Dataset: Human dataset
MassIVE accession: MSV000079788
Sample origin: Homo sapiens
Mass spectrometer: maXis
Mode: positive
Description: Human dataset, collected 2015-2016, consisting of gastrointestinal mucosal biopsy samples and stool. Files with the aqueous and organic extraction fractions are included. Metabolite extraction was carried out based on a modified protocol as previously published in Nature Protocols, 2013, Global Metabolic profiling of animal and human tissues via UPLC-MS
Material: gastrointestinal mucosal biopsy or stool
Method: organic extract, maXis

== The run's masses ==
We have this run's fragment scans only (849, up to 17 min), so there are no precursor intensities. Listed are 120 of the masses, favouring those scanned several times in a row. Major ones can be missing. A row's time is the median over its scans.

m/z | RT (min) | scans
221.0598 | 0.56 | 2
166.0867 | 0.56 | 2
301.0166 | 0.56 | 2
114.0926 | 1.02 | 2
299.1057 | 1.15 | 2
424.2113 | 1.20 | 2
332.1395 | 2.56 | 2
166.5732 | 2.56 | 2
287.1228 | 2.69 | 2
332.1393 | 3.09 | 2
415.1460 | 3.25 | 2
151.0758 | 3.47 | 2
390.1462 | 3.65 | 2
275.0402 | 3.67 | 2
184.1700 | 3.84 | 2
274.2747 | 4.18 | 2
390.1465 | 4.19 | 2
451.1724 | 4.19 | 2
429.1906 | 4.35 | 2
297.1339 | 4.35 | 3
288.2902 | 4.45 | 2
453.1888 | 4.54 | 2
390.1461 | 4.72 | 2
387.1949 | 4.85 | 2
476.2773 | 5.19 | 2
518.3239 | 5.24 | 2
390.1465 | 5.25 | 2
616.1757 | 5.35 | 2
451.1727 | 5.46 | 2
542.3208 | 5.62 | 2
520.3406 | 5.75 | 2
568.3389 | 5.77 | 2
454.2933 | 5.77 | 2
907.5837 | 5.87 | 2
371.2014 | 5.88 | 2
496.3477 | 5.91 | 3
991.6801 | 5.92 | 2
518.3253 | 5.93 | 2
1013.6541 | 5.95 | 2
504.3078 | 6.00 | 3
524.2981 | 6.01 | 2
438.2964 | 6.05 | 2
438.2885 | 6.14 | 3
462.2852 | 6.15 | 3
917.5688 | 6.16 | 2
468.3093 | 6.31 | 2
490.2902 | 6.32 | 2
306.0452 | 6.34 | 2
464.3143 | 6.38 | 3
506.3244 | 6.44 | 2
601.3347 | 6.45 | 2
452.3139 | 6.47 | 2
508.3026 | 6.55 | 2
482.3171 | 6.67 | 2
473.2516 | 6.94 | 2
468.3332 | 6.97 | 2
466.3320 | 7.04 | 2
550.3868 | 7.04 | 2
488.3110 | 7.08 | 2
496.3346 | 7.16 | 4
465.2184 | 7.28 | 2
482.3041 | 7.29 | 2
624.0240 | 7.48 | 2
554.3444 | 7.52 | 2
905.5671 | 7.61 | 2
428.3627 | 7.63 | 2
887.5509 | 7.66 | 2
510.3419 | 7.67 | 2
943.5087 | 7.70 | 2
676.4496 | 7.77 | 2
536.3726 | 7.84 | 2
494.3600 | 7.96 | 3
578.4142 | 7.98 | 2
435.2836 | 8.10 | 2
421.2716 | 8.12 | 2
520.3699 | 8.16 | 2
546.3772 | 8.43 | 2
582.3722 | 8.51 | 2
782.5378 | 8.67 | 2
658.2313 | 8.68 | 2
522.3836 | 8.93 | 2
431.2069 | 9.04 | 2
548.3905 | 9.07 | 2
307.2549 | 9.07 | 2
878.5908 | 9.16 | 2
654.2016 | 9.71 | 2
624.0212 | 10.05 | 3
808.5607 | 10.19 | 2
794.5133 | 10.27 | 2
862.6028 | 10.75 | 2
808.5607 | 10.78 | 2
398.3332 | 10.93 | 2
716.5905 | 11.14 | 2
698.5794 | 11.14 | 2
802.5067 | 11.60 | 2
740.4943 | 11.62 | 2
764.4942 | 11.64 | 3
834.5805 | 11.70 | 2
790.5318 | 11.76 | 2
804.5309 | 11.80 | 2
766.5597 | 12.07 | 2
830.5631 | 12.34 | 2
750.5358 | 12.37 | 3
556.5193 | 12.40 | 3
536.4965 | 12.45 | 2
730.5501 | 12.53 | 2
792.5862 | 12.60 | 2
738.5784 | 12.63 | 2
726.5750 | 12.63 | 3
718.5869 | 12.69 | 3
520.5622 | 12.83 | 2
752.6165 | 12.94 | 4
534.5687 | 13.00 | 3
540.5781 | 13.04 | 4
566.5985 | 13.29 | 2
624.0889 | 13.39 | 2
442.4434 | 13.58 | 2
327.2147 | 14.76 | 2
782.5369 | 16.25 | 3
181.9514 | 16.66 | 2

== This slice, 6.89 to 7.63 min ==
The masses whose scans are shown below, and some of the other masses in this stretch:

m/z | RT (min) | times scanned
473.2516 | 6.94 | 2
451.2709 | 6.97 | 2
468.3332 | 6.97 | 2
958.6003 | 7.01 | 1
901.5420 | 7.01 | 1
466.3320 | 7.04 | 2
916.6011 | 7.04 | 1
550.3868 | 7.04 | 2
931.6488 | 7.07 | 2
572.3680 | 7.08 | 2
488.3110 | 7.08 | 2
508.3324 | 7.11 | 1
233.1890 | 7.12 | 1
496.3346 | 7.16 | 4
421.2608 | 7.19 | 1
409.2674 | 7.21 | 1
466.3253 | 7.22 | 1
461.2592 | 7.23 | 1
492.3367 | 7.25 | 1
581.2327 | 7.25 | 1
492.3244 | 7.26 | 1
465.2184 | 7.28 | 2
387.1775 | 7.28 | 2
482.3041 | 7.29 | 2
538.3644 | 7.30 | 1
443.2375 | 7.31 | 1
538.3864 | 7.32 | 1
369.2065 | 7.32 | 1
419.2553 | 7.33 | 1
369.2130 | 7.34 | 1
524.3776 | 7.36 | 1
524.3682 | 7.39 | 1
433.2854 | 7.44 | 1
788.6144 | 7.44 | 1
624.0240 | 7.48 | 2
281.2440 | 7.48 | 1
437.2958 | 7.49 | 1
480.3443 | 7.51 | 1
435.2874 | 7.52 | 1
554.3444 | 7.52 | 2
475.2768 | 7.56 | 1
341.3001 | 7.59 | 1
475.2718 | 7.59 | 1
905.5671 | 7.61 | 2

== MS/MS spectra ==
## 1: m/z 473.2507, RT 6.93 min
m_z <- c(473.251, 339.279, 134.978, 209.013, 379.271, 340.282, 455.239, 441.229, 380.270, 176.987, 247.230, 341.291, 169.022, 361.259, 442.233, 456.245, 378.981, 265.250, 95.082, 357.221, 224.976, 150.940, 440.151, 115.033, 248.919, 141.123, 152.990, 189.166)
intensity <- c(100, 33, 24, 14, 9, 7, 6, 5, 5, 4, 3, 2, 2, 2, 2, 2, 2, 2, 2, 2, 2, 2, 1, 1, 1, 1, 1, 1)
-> Best ion formula, uncertain: C25H38NaO7+. This spectrum alone may not be enough to confirm it.

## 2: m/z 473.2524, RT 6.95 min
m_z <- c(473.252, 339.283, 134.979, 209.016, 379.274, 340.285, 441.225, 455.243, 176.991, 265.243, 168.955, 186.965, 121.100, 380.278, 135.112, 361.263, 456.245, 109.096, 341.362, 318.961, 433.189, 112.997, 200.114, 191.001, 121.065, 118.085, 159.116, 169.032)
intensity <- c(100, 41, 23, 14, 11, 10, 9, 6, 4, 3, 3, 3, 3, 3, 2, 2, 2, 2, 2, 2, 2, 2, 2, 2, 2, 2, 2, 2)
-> Best ion formula, uncertain: C25H38NaO7+. This spectrum alone may not be enough to confirm it.

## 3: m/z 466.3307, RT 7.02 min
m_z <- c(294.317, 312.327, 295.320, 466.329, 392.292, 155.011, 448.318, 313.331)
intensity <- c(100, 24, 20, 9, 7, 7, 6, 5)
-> Composition C23H49NO6P+; not identified further. Estimated probability 1.00. Class: Glycerophospholipids.
Peak formulas, by exact mass:
  155.011 C3H8O5P+
  294.317 C20H40N+
  312.327 C20H42NO+
  392.292 C20H43NO4P+ (C3H6O2 lost)
  448.318 C23H47NO5P+ (H2O lost)
  466.329 C23H49NO6P+ (precursor)

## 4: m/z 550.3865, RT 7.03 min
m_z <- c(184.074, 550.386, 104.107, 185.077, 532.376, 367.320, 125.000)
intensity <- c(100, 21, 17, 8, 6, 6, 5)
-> [M+H]+ of LPC 20:1, C28H56NO7P (rule-based lipid annotation).
Peak formulas, by exact mass:
  104.107 C5H14NO+
  125.000 C2H6O4P+
  367.320 C23H43O3+
  532.376 C28H55NO6P+ (H2O lost)
  550.386 C28H57NO7P+ (precursor)

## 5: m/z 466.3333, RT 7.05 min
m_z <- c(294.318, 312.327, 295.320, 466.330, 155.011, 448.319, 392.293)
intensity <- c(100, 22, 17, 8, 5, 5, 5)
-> Composition C23H49NO6P+; not identified further. Estimated probability 1.00. Class: Glycerophospholipids.
Peak formulas, by exact mass:
  294.318 C20H40N+
  312.327 C20H42NO+
  392.293 C20H43NO4P+ (C3H6O2 lost)
  448.319 C23H47NO5P+ (H2O lost)
  466.330 C23H49NO6P+ (precursor)

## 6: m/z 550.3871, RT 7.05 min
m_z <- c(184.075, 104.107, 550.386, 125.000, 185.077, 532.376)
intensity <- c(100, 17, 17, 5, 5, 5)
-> Lipid: LPC 20:1 (C28H56NO7P, [M+H]+).
Peak formulas, by exact mass:
  104.107 C5H14NO+
  125.000 C2H6O4P+
  532.376 C28H55NO6P+ (H2O lost)
  550.386 C28H57NO7P+ (precursor)

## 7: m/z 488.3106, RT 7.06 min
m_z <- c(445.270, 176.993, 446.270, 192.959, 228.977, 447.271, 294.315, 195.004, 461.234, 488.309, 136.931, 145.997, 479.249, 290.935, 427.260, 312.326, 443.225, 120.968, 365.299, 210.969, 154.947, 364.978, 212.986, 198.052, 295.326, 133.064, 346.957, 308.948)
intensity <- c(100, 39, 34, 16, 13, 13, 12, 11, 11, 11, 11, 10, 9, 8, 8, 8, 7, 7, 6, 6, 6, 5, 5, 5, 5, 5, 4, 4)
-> Tentatively the lipid LPE O-18:1 (C23H48NO6P, [M+Na]+). This scan alone may not settle the call. Estimated probability 0.52.
Peak formulas, by exact mass:
  120.968 C2H2O4P+
  145.997 C2H6NNaO3P+
  294.315 C20H40N+
  312.326 C20H42NO+
  427.260 C21H41NaO5P+ (C2H7NO lost)
  445.270 C21H43NaO6P+ (C2H5N lost)
  488.309 C23H48NNaO6P+ (precursor)

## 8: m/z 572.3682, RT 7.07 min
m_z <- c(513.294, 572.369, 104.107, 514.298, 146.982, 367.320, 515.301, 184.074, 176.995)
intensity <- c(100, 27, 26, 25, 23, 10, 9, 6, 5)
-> Comes out with scan 4, and the two masses fit one molecule, C28H56NO7P, as [M+H]+ there and [M+Na]+ here. So this ion is probably C28H56NNaO7P+.
Peak formulas, by exact mass:
  104.107 C5H14NO+
  146.982 C2H5NaO4P+
  513.294 C25H47NaO7P+ (C3H9N lost)
  572.369 C28H56NNaO7P+ (precursor)

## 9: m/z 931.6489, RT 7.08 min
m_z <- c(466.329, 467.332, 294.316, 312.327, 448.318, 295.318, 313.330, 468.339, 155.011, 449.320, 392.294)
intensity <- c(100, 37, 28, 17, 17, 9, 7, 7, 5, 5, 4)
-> Comes out with scan 7, and together they fit one molecule, C23H48NO6P, as [M+Na]+ there and [2M+H]+ here. That would make the ion C46H97N2O12P2+.
Peak formulas, by exact mass:
  155.011 C3H8O5P+
  294.316 C20H40N+
  312.327 C20H42NO+

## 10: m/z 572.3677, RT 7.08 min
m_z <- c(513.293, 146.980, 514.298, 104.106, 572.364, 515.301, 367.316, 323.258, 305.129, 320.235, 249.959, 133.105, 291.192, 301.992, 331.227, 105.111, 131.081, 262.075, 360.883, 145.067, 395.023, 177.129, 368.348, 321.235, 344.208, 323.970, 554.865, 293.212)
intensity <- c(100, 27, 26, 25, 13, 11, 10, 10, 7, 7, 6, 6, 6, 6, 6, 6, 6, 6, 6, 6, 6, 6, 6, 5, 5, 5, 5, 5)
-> Elutes with scan 4, and the two masses fit one molecule, C28H56NO7P, as [M+H]+ there and [M+Na]+ here. Tentatively the lipid LPC 20:1 (C28H56NO7P, [M+Na]+). Estimated probability 0.57.
Peak formulas, by exact mass:
  104.106 C5H14NO+
  291.192 C16H28NaO3+
  293.212 C18H29O3+
  320.235 C16H35NO3P+
  368.348 C23H46NO2+
  513.293 C25H47NaO7P+ (C3H9N lost)
  572.364 C28H56NNaO7P+ (precursor)

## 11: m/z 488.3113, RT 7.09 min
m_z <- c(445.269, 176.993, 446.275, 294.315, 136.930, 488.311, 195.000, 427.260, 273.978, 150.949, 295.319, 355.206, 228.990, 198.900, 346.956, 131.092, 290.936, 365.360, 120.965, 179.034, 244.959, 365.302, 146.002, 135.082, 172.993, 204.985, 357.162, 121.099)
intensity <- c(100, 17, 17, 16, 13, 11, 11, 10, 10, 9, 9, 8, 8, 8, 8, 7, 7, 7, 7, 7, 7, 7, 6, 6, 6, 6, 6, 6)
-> Tentatively the lipid LPE O-18:1 (C23H48NO6P, [M+Na]+). Estimated probability 0.59.
Peak formulas, by exact mass:
  135.082 C9H11O+
  176.993 C3H7NaO5P+
  294.315 C20H40N+
  365.302 C21H42NaO3+
  427.260 C21H41NaO5P+ (C2H7NO lost)
  445.269 C21H43NaO6P+ (C2H5N lost)
  488.311 C23H48NNaO6P+ (precursor)

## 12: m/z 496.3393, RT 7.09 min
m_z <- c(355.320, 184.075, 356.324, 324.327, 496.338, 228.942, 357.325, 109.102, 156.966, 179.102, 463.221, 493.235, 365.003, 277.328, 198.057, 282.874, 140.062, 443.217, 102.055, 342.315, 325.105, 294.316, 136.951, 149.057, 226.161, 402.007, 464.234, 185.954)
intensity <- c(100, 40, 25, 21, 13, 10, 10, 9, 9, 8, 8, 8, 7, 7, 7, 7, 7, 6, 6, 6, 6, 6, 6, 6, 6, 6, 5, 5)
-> Best ion formula, uncertain: C24H51NO7P+. Estimated probability 0.56. Class: Glycerophospholipids.
Peak formulas, by exact mass:
  102.055 C4H8NO2+
  109.102 C8H13+
  226.161 C16H20N+
  294.316 C20H40N+
  324.327 C21H42NO+
  355.320 C22H43O3+
  496.338 C24H51NO7P+ (precursor)

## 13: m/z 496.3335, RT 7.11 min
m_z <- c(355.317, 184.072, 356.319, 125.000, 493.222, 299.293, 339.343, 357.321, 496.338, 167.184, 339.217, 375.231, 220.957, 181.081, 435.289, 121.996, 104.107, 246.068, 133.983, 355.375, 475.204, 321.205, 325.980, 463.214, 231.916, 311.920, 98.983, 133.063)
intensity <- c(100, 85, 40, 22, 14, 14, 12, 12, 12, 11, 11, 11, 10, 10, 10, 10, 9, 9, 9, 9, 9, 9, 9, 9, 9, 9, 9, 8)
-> Losses from the precursor: C2H8NO4P to 355.317. Fragments with one fitting formula: 104.107 C5H14NO+. No confident formula. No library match.

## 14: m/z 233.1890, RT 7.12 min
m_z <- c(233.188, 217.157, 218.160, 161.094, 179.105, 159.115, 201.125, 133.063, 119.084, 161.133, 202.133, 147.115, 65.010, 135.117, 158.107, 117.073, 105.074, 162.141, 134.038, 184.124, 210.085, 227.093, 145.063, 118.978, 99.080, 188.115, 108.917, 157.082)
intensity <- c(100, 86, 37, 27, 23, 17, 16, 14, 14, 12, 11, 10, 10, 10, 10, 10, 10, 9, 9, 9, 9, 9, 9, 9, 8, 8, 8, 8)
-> Best ion formula, uncertain: C16H25O+. This spectrum alone may not be enough to confirm it.

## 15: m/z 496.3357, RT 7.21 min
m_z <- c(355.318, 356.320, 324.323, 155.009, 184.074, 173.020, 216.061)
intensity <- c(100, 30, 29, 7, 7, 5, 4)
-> Best ion formula, uncertain: C24H51NO7P+. This scan alone may not settle the call. Estimated probability 0.80.
Peak formulas, by exact mass:
  155.009 C3H8O5P+
  173.020 C3H10O6P+
  184.074 C5H15NO4P+
  324.323 C21H42NO+
  355.318 C22H43O3+

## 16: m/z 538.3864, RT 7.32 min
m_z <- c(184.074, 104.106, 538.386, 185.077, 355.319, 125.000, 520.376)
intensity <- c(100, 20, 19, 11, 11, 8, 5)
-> Lipid: LPC 19:0 (C27H56NO7P, [M+H]+).
Peak formulas, by exact mass:
  104.106 C5H14NO+
  125.000 C2H6O4P+
  355.319 C22H43O3+
  520.376 C27H55NO6P+ (H2O lost)
  538.386 C27H57NO7P+ (precursor)

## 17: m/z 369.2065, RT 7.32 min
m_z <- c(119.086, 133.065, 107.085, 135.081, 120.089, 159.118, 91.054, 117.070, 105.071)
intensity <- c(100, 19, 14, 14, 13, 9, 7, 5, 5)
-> Composition C23H29O4+; not identified further. Estimated probability 0.99. Class: Benzene and substituted derivatives.
Peak formulas, by exact mass:
  91.054 C7H7+
  105.071 C8H9+
  107.085 C8H11+
  117.070 C9H9+
  119.086 C9H11+
  133.065 C9H9O+
  135.081 C9H11O+
  159.118 C12H15+
Candidates for C23H28O4 [M+H]+, with the chance of each:
  Cc1ccc(C2OCC3(CO2)COC(c2ccc(C)cc2C)OC3)c(C)c1 (6%)
  Cc1cc(C)cc(C2OCC3(CO2)COC(c2cc(C)cc(C)c2)OC3)c1 (5%)
  Cc1ccc(C2OCC3(CO2)COC(c2ccc(C)c(C)c2)OC3)cc1C (in silico) (5%)
  Cc1ccc(C)c(C2OCC3(CO2)COC(c2cc(C)ccc2C)OC3)c1 (4%)
  Cc1cccc(C)c1C1OCC2(CO1)COC(c1c(C)cccc1C)OC2 (3%)
  something else (77%)

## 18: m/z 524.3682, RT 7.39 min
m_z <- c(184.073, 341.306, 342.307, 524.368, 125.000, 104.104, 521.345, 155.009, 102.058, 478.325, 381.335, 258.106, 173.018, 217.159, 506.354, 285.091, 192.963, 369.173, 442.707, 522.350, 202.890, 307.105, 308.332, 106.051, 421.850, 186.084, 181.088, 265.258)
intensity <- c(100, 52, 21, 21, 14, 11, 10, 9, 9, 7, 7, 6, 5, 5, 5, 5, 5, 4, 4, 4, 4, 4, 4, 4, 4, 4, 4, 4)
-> Composition C26H55NO7P+; not identified further. Estimated probability 1.00. Class: Glycerophospholipids.
Peak formulas, by exact mass:
  106.051 C3H8NO3+
  125.000 C2H6O4P+
  155.009 C3H8O5P+
  184.073 C5H15NO4P+
  217.159 C15H21O+
  308.332 C21H42N+
  341.306 C21H41O3+
  381.335 C24H45O3+
  478.325 C24H49NO6P+ (C2H6O lost)
  524.368 C26H55NO7P+ (precursor)

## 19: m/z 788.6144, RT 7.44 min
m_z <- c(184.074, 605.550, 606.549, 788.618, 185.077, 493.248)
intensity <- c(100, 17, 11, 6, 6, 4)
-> Lipid: PC 36:1 (C44H86NO8P, [M+H]+).
Peak formulas, by exact mass:
  605.550 C39H73O4+
  606.549 C38H72NO4+
  788.618 C44H87NO8P+ (precursor)

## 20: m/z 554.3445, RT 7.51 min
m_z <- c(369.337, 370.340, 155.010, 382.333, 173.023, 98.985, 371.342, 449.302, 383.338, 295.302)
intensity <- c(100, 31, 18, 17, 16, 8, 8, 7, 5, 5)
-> Probably LPS 20:0, C26H52NO9P, as [M+H]+. Estimated probability 0.76.
Peak formulas, by exact mass:
  98.985 H4O4P+
  155.010 C3H8O5P+
  295.302 C20H39O+
  369.337 C23H45O3+
  382.333 C23H44NO3+
  449.302 C23H46O6P+

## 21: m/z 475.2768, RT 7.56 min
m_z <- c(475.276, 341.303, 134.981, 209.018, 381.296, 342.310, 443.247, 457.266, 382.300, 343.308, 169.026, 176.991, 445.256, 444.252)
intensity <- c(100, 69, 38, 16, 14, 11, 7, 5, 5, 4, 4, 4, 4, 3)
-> [M+Na]+ of C22H45O7P; a weak lead is CCCCCCCCCCCCCCCCCC(=O)OCC(O)COP(=O)(O)OC or something close to it. Estimated probability 0.52. Class: Glycerophospholipids.
Peak formulas, by exact mass:
  134.981 CH5NaO4P+
  209.018 C4H11NaO6P+
  341.303 C21H41O3+
  381.296 C21H42NaO4+ (CH3O3P lost)
  457.266 C22H43NaO6P+ (H2O lost)
  475.276 C22H45NaO7P+ (precursor)
Candidates for C22H45O7P [M+Na]+, with the chance of each:
  CCCCCCCCCCCCCCCCCC(=O)OCC(O)COP(=O)(O)OC (34%)
  CCCCCCCCCCCCCCCCCC(=O)OC(CO)COP(=O)(O)OC (in silico) (4%)
  something else (62%)

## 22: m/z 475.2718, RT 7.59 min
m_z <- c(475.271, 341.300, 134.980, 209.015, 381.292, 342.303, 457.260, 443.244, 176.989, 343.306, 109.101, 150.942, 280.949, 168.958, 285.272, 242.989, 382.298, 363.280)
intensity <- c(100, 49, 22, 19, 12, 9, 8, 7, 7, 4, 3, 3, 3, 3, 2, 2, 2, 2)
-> Losses from the precursor: H2O to 457.260, CH4O to 443.244. No confident formula. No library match.

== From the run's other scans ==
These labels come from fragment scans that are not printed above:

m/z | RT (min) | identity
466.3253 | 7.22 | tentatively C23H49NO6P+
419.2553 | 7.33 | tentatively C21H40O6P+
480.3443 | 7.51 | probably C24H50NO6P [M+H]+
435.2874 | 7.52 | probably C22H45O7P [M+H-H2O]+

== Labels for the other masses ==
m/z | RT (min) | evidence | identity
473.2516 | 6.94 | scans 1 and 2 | tentatively C25H38NaO7+
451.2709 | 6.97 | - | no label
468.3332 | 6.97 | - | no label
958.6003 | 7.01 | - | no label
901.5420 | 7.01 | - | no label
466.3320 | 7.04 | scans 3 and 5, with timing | probably [M+H]+ of the molecule that gives 488.3110 (tentatively LPE O-18:1)
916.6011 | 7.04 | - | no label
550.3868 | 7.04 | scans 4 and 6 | LPC 20:1, C28H56NO7P [M+H]+
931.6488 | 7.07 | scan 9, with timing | probably [2M+H]+ of the molecule that gives 488.3110 (tentatively LPE O-18:1)
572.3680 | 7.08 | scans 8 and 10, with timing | probably [M+Na]+ of the molecule that gives 550.3868 (LPC 20:1)
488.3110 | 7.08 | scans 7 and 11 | tentatively LPE O-18:1, C23H48NO6P [M+Na]+
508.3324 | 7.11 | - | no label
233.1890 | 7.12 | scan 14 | tentatively C16H25O+
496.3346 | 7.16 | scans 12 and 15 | tentatively C24H51NO7P+
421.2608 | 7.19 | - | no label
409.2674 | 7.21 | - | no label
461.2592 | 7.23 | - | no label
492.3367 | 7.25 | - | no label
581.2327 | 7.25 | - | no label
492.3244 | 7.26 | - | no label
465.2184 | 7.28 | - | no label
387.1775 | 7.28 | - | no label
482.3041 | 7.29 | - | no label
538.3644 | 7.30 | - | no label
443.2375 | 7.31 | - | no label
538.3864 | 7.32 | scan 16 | LPC 19:0, C27H56NO7P [M+H]+
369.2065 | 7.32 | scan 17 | C23H29O4+
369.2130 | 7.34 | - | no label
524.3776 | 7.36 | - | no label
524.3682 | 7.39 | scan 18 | C26H55NO7P+
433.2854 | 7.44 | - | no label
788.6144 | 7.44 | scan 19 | PC 36:1, C44H86NO8P [M+H]+
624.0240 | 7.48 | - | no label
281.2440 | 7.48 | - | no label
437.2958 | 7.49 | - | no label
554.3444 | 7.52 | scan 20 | likely LPS 20:0, C26H52NO9P [M+H]+
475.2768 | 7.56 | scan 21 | tentatively CCCCCCCCCCCCCCCCCC(=O)OCC(O)COP(=O)(O)OC or an isomer, C22H45O7P [M+Na]+
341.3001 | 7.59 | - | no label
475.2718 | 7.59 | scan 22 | no label
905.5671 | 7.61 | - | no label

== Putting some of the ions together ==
- At 7.04 min, 2 masses probably come from one molecule, LPC 20:1 (C28H56NO7P): 550.3868 [M+H]+ and 572.3680 [M+Na]+.
- At 7.08 min, 3 masses probably come from one molecule, tentatively LPE O-18:1 (C23H48NO6P): 488.3110 [M+Na]+, 466.3320 [M+H]+ and 931.6488 [2M+H]+.